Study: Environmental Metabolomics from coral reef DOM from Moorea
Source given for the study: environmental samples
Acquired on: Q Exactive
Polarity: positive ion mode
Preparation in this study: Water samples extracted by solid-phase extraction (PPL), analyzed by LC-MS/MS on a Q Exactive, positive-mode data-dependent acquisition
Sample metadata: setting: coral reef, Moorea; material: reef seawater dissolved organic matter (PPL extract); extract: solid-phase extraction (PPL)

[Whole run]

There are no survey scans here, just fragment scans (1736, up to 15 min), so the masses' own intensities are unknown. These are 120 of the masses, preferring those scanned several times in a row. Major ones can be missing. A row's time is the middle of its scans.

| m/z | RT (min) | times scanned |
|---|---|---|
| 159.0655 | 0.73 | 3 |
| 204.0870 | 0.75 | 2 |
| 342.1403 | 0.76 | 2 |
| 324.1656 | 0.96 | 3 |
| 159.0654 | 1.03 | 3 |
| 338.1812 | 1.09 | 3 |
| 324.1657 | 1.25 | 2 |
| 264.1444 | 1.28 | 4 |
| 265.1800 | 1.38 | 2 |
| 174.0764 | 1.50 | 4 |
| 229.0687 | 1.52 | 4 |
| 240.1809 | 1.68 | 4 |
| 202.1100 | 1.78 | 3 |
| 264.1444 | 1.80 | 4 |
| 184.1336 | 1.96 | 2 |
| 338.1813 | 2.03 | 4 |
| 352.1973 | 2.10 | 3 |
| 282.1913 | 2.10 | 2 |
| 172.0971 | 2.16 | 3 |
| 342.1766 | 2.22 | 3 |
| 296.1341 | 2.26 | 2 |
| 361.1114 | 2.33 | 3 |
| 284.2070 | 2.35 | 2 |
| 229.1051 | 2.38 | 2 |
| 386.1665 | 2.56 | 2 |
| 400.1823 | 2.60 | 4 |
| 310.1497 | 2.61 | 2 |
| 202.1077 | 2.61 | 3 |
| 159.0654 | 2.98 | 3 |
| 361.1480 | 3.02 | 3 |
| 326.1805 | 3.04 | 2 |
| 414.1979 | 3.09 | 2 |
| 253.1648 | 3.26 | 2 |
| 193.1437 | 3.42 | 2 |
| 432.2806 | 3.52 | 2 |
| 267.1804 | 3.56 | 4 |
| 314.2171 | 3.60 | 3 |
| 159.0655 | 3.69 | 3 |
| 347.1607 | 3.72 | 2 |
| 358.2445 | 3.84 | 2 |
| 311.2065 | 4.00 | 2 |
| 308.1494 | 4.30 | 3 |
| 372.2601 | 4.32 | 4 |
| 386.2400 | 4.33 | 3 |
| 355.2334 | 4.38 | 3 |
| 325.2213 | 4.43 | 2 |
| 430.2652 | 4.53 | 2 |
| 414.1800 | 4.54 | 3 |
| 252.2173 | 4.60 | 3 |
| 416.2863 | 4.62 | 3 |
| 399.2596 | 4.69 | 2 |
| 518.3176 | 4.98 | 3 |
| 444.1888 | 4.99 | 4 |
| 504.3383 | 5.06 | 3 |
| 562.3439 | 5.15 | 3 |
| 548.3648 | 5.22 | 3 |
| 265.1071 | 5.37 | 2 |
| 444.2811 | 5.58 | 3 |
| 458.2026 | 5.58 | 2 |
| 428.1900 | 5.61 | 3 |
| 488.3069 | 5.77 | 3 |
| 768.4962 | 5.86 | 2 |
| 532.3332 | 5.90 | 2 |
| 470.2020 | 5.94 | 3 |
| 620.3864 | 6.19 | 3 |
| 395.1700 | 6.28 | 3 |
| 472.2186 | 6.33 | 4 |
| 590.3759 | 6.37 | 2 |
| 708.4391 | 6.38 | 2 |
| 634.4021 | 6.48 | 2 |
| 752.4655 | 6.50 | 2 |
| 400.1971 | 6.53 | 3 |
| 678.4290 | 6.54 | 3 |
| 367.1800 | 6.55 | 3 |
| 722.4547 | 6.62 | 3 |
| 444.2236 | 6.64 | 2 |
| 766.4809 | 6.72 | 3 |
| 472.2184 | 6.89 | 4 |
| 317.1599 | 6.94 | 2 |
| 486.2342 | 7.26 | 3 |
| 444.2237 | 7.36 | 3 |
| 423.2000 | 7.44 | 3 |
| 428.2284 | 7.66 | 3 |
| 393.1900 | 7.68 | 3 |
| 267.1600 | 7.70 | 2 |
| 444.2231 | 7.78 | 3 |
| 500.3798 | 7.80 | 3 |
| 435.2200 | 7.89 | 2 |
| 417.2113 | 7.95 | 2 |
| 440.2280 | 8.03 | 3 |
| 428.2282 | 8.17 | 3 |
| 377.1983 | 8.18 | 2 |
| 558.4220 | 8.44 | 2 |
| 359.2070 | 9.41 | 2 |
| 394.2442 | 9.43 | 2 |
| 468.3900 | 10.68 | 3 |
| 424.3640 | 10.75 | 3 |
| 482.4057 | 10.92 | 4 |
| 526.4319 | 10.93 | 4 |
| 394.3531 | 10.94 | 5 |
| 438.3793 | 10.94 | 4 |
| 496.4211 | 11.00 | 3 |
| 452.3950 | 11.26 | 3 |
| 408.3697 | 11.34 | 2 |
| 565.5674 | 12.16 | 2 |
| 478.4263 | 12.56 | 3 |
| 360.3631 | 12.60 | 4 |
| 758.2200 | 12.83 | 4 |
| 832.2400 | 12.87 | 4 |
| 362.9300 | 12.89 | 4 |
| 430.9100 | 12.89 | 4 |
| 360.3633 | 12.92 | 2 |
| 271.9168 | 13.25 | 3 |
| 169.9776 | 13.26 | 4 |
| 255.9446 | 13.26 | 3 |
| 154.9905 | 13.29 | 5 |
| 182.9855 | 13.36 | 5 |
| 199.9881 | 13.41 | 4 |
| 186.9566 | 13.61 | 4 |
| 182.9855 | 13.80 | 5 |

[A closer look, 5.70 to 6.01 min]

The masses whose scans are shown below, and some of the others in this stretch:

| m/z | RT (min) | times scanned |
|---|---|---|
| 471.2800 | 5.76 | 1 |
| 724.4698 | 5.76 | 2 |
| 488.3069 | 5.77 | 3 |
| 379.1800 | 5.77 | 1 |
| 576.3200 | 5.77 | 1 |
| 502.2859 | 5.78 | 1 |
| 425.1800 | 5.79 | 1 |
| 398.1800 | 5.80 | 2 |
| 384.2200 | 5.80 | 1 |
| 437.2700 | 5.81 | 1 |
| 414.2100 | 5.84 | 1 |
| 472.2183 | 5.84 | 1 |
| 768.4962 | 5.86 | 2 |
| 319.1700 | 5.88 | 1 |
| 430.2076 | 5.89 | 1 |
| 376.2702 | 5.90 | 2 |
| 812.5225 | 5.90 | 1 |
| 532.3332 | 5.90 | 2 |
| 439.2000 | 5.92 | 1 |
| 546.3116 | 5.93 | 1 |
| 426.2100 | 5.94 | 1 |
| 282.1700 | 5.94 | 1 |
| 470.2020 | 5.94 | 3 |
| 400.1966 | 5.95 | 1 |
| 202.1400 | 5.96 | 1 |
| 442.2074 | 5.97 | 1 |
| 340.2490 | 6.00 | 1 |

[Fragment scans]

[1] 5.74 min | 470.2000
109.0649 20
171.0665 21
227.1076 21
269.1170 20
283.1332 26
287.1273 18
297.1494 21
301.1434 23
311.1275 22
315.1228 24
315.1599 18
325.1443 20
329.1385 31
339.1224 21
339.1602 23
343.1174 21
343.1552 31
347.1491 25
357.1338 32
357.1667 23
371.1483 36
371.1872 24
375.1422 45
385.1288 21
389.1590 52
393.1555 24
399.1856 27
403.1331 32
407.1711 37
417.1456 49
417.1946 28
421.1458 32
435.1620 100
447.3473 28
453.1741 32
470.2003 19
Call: Likely formula C22H28O10 ([M+NH4]+, ion C22H32NO10+).
Fragment ions:
  m/z 109.0649 C7H9O+
  m/z 227.1076 C15H15O2+
  m/z 287.1273 C17H19O4+
  m/z 297.1494 C19H21O3+
  m/z 301.1434 C18H21O4+
  m/z 311.1275 C19H19O4+
  m/z 315.1599 C19H23O4+
  m/z 325.1443 C20H21O4+
  m/z 329.1385 C19H21O5+
  m/z 339.1224 C20H19O5+
  m/z 339.1602 C21H23O4+
  m/z 343.1174 C19H19O6+
  m/z 343.1552 C20H23O5+
  m/z 347.1491 C19H23O6+
  m/z 357.1338 C20H21O6+
  m/z 371.1483 C21H23O6+
  m/z 385.1288 C21H21O7+
  m/z 389.1590 C21H25O7+
  m/z 393.1555 C20H25O8+ loss of C2H7NO2
  m/z 407.1711 C21H27O8+ loss of CH5NO2
  m/z 453.1741 C22H29O10+ loss of NH3
  m/z 470.2003 C22H32NO10+ precursor

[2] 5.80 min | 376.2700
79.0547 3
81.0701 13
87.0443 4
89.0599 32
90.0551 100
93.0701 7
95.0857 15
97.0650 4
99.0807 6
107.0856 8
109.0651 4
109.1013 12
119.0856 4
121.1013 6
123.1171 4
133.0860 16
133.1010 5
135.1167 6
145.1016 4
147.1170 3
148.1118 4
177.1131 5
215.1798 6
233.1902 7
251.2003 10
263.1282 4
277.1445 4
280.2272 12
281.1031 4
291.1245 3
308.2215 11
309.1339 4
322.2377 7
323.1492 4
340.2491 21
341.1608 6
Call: Likely formula C19H37NO6 ([M+H]+, ion C19H38NO6+).
Fragment ions:
  m/z 81.0701 C6H9+
  m/z 87.0443 C4H7O2+
  m/z 89.0599 C4H9O2+
  m/z 90.0551 C3H8NO2+
  m/z 93.0701 C7H9+
  m/z 95.0857 C7H11+
  m/z 99.0807 C6H11O+
  m/z 107.0856 C8H11+
  m/z 109.1013 C8H13+
  m/z 119.0856 C9H11+
  m/z 121.1013 C9H13+
  m/z 133.0860 C6H13O3+
  m/z 133.1010 C10H13+
  m/z 135.1167 C10H15+
  m/z 177.1131 C8H17O4+
  m/z 215.1798 C16H23+
  m/z 233.1902 C16H25O+
  m/z 251.2003 C16H27O2+
  m/z 280.2272 C17H30NO2+
  m/z 308.2215 C18H30NO3+
  m/z 322.2377 C19H32NO3+ loss of 3 H2O
  m/z 340.2491 C19H34NO4+ loss of 2 H2O

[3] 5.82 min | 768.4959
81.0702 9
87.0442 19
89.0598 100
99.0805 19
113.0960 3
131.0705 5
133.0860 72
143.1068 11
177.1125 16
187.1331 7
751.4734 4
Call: Likely formula C34H70O17 ([M+NH4]+, ion C34H74NO17+). Likely class: Organooxygen compounds.
Possible structures for C34H70O17 [M+NH4]+ (probability):
  7% CCC(CO)(COCCOCCOCCOCCOCCOCCOCCO)COCCOCCOCCOCCOCCOCCOCCO (in silico)
  4% CCC(COCCOCCOCCOCCO)(COCCOCCOCCOCCOCCO)COCCOCCOCCOCCOCCO (in silico)
  89% something else
Fragment ions:
  m/z 81.0702 C6H9+
  m/z 87.0442 C4H7O2+
  m/z 89.0598 C4H9O2+
  m/z 99.0805 C6H11O+
  m/z 131.0705 C6H11O3+
  m/z 133.0860 C6H13O3+
  m/z 143.1068 C8H15O2+
  m/z 177.1125 C8H17O4+
  m/z 187.1331 C10H19O3+

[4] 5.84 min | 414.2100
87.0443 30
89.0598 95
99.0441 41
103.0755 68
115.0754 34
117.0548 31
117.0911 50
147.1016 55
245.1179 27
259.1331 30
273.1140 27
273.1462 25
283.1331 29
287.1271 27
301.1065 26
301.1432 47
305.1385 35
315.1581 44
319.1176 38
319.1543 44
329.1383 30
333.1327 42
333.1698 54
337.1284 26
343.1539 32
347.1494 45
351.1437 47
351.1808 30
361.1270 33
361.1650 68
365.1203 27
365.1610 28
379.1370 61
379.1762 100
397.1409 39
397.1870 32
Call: Likely formula C20H28O8 ([M+NH4]+, ion C20H32NO8+).
Fragment ions:
  m/z 87.0443 C4H7O2+
  m/z 89.0598 C4H9O2+
  m/z 99.0441 C5H7O2+
  m/z 103.0755 C5H11O2+
  m/z 115.0754 C6H11O2+
  m/z 117.0548 C5H9O3+
  m/z 117.0911 C6H13O2+
  m/z 147.1016 C7H15O3+
  m/z 283.1331 C18H19O3+
  m/z 287.1271 C17H19O4+
  m/z 301.1065 C17H17O5+
  m/z 301.1432 C18H21O4+
  m/z 305.1385 C17H21O5+
  m/z 315.1581 C19H23O4+
  m/z 319.1176 C17H19O6+
  m/z 319.1543 C18H23O5+
  m/z 329.1383 C19H21O5+
  m/z 333.1327 C18H21O6+
  m/z 333.1698 C19H25O5+
  m/z 337.1284 C17H21O7+
  m/z 343.1539 C20H23O5+
  m/z 347.1494 C19H23O6+
  m/z 351.1437 C18H23O7+
  m/z 351.1808 C19H27O6+ loss of CH5NO2
  m/z 361.1650 C20H25O6+ loss of 2 H2O + NH3
  m/z 365.1610 C19H25O7+
  m/z 379.1762 C20H27O7+ loss of H2O + NH3
  m/z 397.1870 C20H29O8+ loss of NH3

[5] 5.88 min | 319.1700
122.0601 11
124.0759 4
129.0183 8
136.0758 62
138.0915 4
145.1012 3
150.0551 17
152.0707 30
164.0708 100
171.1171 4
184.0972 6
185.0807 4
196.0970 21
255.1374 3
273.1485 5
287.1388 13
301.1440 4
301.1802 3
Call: No formula scored well. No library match.

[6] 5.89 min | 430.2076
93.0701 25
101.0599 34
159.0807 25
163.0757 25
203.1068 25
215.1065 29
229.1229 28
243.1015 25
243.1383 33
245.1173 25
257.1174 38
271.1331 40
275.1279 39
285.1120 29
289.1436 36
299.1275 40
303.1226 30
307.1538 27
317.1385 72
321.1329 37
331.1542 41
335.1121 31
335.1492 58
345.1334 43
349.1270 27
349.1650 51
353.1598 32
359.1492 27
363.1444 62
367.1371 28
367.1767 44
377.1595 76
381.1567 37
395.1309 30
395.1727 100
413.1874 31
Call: Likely formula C20H28O9 ([M+NH4]+, ion C20H32NO9+).
Fragment ions:
  m/z 93.0701 C7H9+
  m/z 101.0599 C5H9O2+
  m/z 159.0807 C11H11O+
  m/z 163.0757 C10H11O2+
  m/z 203.1068 C13H15O2+
  m/z 215.1065 C14H15O2+
  m/z 229.1229 C15H17O2+
  m/z 271.1331 C17H19O3+
  m/z 285.1120 C17H17O4+
  m/z 289.1436 C17H21O4+
  m/z 299.1275 C18H19O4+
  m/z 303.1226 C17H19O5+
  m/z 307.1538 C17H23O5+
  m/z 317.1385 C18H21O5+
  m/z 321.1329 C17H21O6+
  m/z 331.1542 C19H23O5+
  m/z 335.1121 C17H19O7+
  m/z 335.1492 C18H23O6+
  m/z 345.1334 C19H21O6+
  m/z 349.1650 C19H25O6+
  m/z 353.1598 C18H25O7+ loss of C2H7NO2
  m/z 359.1492 C20H23O6+
  m/z 363.1444 C19H23O7+
  m/z 367.1767 C19H27O7+ loss of CH5NO2
  m/z 377.1595 C20H25O7+ loss of 2 H2O + NH3

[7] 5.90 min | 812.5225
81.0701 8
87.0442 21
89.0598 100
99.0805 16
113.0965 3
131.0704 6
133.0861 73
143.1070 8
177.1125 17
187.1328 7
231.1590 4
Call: Likely formula C36H74O18 ([M+NH4]+, ion C36H78NO18+). Likely class: Organooxygen compounds.
Fragment ions:
  m/z 81.0701 C6H9+
  m/z 87.0442 C4H7O2+
  m/z 89.0598 C4H9O2+
  m/z 99.0805 C6H11O+
  m/z 131.0704 C6H11O3+
  m/z 133.0861 C6H13O3+
  m/z 143.1070 C8H15O2+
  m/z 177.1125 C8H17O4+
  m/z 187.1328 C10H19O3+

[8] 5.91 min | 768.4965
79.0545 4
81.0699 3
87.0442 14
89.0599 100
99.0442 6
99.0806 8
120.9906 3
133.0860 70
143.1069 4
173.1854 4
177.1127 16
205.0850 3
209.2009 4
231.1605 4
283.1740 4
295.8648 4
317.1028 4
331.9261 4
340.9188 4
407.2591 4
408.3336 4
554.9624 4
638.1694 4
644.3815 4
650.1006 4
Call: Likely formula C34H70O17 ([M+NH4]+, ion C34H74NO17+).
Possible structures for C34H70O17 [M+NH4]+ (probability):
  7% CCC(CO)(COCCOCCOCCOCCOCCOCCOCCO)COCCOCCOCCOCCOCCOCCOCCO (in silico)
  4% CCC(COCCOCCOCCOCCO)(COCCOCCOCCOCCOCCO)COCCOCCOCCOCCOCCO (in silico)
  89% something else
Fragment ions:
  m/z 87.0442 C4H7O2+
  m/z 89.0599 C4H9O2+
  m/z 99.0442 C5H7O2+
  m/z 99.0806 C6H11O+
  m/z 133.0860 C6H13O3+
  m/z 143.1069 C8H15O2+
  m/z 177.1127 C8H17O4+
  m/z 408.3336 C21H46NO6+

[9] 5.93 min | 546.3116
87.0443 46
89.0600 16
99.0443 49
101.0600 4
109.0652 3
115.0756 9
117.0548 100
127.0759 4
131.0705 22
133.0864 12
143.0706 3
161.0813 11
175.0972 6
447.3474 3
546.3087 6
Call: Likely formula C23H44O13 ([M+NH4]+, ion C23H48NO13+). Likely class: Carboxylic acids and derivatives.
Possible structures for C23H44O13 [M+NH4]+ (probability):
  18% COC(=O)CCOCCOCCOCCOCCOCCOCCOCCOCCOCCC(=O)O
  6% COC(=O)CCOCCOCCOCCOCCOCCOCCOCCOCCOCC(=O)OC
  76% something else
Fragment ions:
  m/z 87.0443 C4H7O2+
  m/z 89.0600 C4H9O2+
  m/z 99.0443 C5H7O2+
  m/z 101.0600 C5H9O2+
  m/z 115.0756 C6H11O2+
  m/z 117.0548 C5H9O3+
  m/z 131.0705 C6H11O3+
  m/z 133.0864 C6H13O3+
  m/z 161.0813 C7H13O4+
  m/z 175.0972 C8H15O4+
  m/z 546.3087 C23H48NO13+ precursor

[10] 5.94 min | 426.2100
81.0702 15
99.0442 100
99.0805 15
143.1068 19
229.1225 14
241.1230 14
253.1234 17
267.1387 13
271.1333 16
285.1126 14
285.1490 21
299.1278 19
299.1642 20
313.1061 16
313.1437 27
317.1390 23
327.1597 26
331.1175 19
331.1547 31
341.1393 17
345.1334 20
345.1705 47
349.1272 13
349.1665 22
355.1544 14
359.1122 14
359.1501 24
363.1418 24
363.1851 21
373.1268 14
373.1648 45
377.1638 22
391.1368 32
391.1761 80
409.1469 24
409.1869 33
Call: Likely formula C21H28O8 ([M+NH4]+, ion C21H32NO8+).
Fragment ions:
  m/z 81.0702 C6H9+
  m/z 99.0442 C5H7O2+
  m/z 99.0805 C6H11O+
  m/z 143.1068 C8H15O2+
  m/z 229.1225 C15H17O2+
  m/z 267.1387 C18H19O2+
  m/z 285.1490 C18H21O3+
  m/z 299.1278 C18H19O4+
  m/z 299.1642 C19H23O3+
  m/z 313.1061 C18H17O5+
  m/z 313.1437 C19H21O4+
  m/z 317.1390 C18H21O5+
  m/z 327.1597 C20H23O4+
  m/z 331.1175 C18H19O6+
  m/z 331.1547 C19H23O5+
  m/z 341.1393 C20H21O5+
  m/z 345.1334 C19H21O6+
  m/z 345.1705 C20H25O5+
  m/z 349.1272 C18H21O7+
  m/z 349.1665 C19H25O6+ loss of C2H7NO2
  m/z 355.1544 C21H23O5+
  m/z 359.1501 C20H23O6+
  m/z 373.1648 C21H25O6+ loss of 2 H2O + NH3
  m/z 391.1761 C21H27O7+ loss of H2O + NH3
  m/z 409.1869 C21H29O8+ loss of NH3

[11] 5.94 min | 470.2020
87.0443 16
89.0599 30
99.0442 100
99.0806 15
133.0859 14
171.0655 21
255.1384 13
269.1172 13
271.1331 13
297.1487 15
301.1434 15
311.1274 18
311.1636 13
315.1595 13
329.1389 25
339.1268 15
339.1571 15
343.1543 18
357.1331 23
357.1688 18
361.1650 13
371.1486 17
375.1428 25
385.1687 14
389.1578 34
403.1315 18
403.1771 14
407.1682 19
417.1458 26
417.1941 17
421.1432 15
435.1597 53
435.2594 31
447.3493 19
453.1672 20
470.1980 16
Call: Likely formula C22H28O10 ([M+NH4]+, ion C22H32NO10+).
Fragment ions:
  m/z 87.0443 C4H7O2+
  m/z 89.0599 C4H9O2+
  m/z 99.0442 C5H7O2+
  m/z 99.0806 C6H11O+
  m/z 133.0859 C6H13O3+
  m/z 171.0655 C8H11O4+
  m/z 255.1384 C17H19O2+
  m/z 271.1331 C17H19O3+
  m/z 297.1487 C19H21O3+
  m/z 301.1434 C18H21O4+
  m/z 311.1274 C19H19O4+
  m/z 311.1636 C20H23O3+
  m/z 315.1595 C19H23O4+
  m/z 329.1389 C19H21O5+
  m/z 343.1543 C20H23O5+
  m/z 357.1331 C20H21O6+
  m/z 357.1688 C21H25O5+
  m/z 361.1650 C20H25O6+
  m/z 371.1486 C21H23O6+
  m/z 375.1428 C20H23O7+
  m/z 470.1980 C22H32NO10+ precursor

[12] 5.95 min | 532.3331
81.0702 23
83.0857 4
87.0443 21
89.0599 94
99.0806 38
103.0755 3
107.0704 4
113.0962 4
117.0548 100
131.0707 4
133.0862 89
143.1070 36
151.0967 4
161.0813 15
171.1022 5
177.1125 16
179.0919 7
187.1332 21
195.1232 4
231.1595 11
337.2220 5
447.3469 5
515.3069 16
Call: Likely formula C23H46O12 ([M+NH4]+, ion C23H50NO12+).
Fragment ions:
  m/z 81.0702 C6H9+
  m/z 83.0857 C6H11+
  m/z 87.0443 C4H7O2+
  m/z 89.0599 C4H9O2+
  m/z 99.0806 C6H11O+
  m/z 117.0548 C5H9O3+
  m/z 131.0707 C6H11O3+
  m/z 133.0862 C6H13O3+
  m/z 143.1070 C8H15O2+
  m/z 151.0967 C6H15O4+
  m/z 161.0813 C7H13O4+
  m/z 171.1022 C9H15O3+
  m/z 177.1125 C8H17O4+
  m/z 179.0919 C7H15O5+
  m/z 187.1332 C10H19O3+
  m/z 195.1232 C8H19O5+
  m/z 231.1595 C12H23O4+
  m/z 337.2220 C16H33O7+
  m/z 515.3069 C23H47O12+ loss of NH3

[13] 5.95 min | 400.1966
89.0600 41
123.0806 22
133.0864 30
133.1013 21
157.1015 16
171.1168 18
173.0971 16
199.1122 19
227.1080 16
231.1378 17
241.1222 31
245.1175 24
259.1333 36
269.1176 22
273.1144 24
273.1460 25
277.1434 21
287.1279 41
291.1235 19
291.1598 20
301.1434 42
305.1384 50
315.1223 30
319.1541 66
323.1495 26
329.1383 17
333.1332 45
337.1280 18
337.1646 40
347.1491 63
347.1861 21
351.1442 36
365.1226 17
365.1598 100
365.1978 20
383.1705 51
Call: Likely formula C19H26O8 ([M+NH4]+, ion C19H30NO8+).
Fragment ions:
  m/z 89.0600 C4H9O2+
  m/z 123.0806 C8H11O+
  m/z 133.0864 C6H13O3+
  m/z 133.1013 C10H13+
  m/z 157.1015 C12H13+
  m/z 171.1168 C13H15+
  m/z 173.0971 C12H13O+
  m/z 199.1122 C14H15O+
  m/z 231.1378 C15H19O2+
  m/z 241.1222 C16H17O2+
  m/z 259.1333 C16H19O3+
  m/z 269.1176 C17H17O3+
  m/z 277.1434 C16H21O4+
  m/z 287.1279 C17H19O4+
  m/z 291.1235 C16H19O5+
  m/z 291.1598 C17H23O4+
  m/z 301.1434 C18H21O4+
  m/z 305.1384 C17H21O5+
  m/z 315.1223 C18H19O5+
  m/z 319.1541 C18H23O5+
  m/z 323.1495 C17H23O6+ loss of C2H7NO2
  m/z 329.1383 C19H21O5+
  m/z 333.1332 C18H21O6+
  m/z 337.1280 C17H21O7+
  m/z 337.1646 C18H25O6+ loss of CH5NO2
  m/z 347.1491 C19H23O6+ loss of 2 H2O + NH3
  m/z 351.1442 C18H23O7+
  m/z 365.1598 C19H25O7+ loss of H2O + NH3
  m/z 383.1705 C19H27O8+ loss of NH3

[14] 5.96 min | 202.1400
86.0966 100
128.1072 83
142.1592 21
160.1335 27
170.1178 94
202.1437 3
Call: No formula scored well. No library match.

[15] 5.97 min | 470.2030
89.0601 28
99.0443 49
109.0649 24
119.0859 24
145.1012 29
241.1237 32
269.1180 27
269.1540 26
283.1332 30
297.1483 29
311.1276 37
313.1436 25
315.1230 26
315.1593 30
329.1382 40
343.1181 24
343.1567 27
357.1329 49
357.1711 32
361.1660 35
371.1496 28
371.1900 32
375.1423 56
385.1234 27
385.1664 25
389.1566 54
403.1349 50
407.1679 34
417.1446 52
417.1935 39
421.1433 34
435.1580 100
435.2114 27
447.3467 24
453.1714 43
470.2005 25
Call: Likely formula C22H28O10 ([M+NH4]+, ion C22H32NO10+).
Fragment ions:
  m/z 89.0601 C4H9O2+
  m/z 99.0443 C5H7O2+
  m/z 109.0649 C7H9O+
  m/z 119.0859 C9H11+
  m/z 145.1012 C11H13+
  m/z 241.1237 C16H17O2+
  m/z 269.1540 C18H21O2+
  m/z 297.1483 C19H21O3+
  m/z 311.1276 C19H19O4+
  m/z 313.1436 C19H21O4+
  m/z 315.1593 C19H23O4+
  m/z 329.1382 C19H21O5+
  m/z 343.1181 C19H19O6+
  m/z 357.1329 C20H21O6+
  m/z 357.1711 C21H25O5+
  m/z 361.1660 C20H25O6+
  m/z 371.1496 C21H23O6+
  m/z 470.2005 C22H32NO10+ precursor

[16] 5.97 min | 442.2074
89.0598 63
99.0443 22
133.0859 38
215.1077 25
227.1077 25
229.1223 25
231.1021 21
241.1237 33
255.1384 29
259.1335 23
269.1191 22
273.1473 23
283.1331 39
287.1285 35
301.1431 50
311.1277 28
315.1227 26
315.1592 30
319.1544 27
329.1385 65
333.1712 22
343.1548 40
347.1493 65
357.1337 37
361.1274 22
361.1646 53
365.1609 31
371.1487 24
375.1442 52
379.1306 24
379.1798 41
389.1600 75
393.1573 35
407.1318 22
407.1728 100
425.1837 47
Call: Likely formula C21H28O9 ([M+NH4]+, ion C21H32NO9+).
Fragment ions:
  m/z 89.0598 C4H9O2+
  m/z 99.0443 C5H7O2+
  m/z 133.0859 C6H13O3+
  m/z 215.1077 C14H15O2+
  m/z 227.1077 C15H15O2+
  m/z 229.1223 C15H17O2+
  m/z 231.1021 C14H15O3+
  m/z 241.1237 C16H17O2+
  m/z 259.1335 C16H19O3+
  m/z 283.1331 C18H19O3+
  m/z 301.1431 C18H21O4+
  m/z 311.1277 C19H19O4+
  m/z 315.1227 C18H19O5+
  m/z 315.1592 C19H23O4+
  m/z 319.1544 C18H23O5+
  m/z 329.1385 C19H21O5+
  m/z 333.1712 C19H25O5+
  m/z 343.1548 C20H23O5+
  m/z 347.1493 C19H23O6+
  m/z 357.1337 C20H21O6+
  m/z 361.1274 C19H21O7+
  m/z 361.1646 C20H25O6+
  m/z 365.1609 C19H25O7+ loss of C2H7NO2
  m/z 371.1487 C21H23O6+
  m/z 375.1442 C20H23O7+
  m/z 389.1600 C21H25O7+ loss of 2 H2O + NH3

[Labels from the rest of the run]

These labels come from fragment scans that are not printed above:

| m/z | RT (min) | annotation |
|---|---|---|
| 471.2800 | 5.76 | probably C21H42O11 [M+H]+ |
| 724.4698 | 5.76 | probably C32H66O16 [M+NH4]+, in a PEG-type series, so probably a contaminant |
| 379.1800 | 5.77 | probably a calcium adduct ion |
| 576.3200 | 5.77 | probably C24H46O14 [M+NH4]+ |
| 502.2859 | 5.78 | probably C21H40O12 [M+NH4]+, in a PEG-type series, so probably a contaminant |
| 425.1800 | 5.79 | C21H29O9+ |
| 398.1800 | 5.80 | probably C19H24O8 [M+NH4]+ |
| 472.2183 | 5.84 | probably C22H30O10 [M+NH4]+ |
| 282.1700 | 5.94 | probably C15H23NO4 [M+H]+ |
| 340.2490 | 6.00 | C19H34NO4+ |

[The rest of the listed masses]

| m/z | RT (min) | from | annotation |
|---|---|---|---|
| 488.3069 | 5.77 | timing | probably [M+NH4]+ of the molecule that gives 471.2800 (C21H42O11) |
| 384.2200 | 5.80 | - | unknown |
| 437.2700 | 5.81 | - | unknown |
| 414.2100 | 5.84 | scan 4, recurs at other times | probably C20H28O8 [M+NH4]+ (perhaps background, or a peak's tail) |
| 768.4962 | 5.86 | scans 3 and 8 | probably C34H70O17 [M+NH4]+, in a PEG-type series, so probably a contaminant |
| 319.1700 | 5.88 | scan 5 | unknown |
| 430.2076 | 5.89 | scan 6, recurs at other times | probably C20H28O9 [M+NH4]+ (perhaps background, or a peak's tail) |
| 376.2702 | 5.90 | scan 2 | probably C19H37NO6 [M+H]+ |
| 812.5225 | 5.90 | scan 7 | probably C36H74O18 [M+NH4]+, in a PEG-type series, so probably a contaminant |
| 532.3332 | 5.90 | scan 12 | probably C23H46O12 [M+NH4]+, in a PEG-type series, so probably a contaminant |
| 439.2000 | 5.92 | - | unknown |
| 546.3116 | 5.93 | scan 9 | probably C23H44O13 [M+NH4]+, in a PEG-type series, so probably a contaminant |
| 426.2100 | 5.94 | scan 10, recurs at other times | probably C21H28O8 [M+NH4]+ (perhaps background, or a peak's tail) |
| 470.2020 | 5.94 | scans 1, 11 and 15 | probably C22H28O10 [M+NH4]+ |
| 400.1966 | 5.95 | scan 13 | probably C19H26O8 [M+NH4]+ |
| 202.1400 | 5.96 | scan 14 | unknown |
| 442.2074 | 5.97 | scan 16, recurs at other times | probably C21H28O9 [M+NH4]+ (perhaps background, or a peak's tail) |

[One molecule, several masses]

- At 5.76 min, 2 masses probably come from one molecule, C21H42O11: 471.2800 [M+H]+ and 488.3069 [M+NH4]+.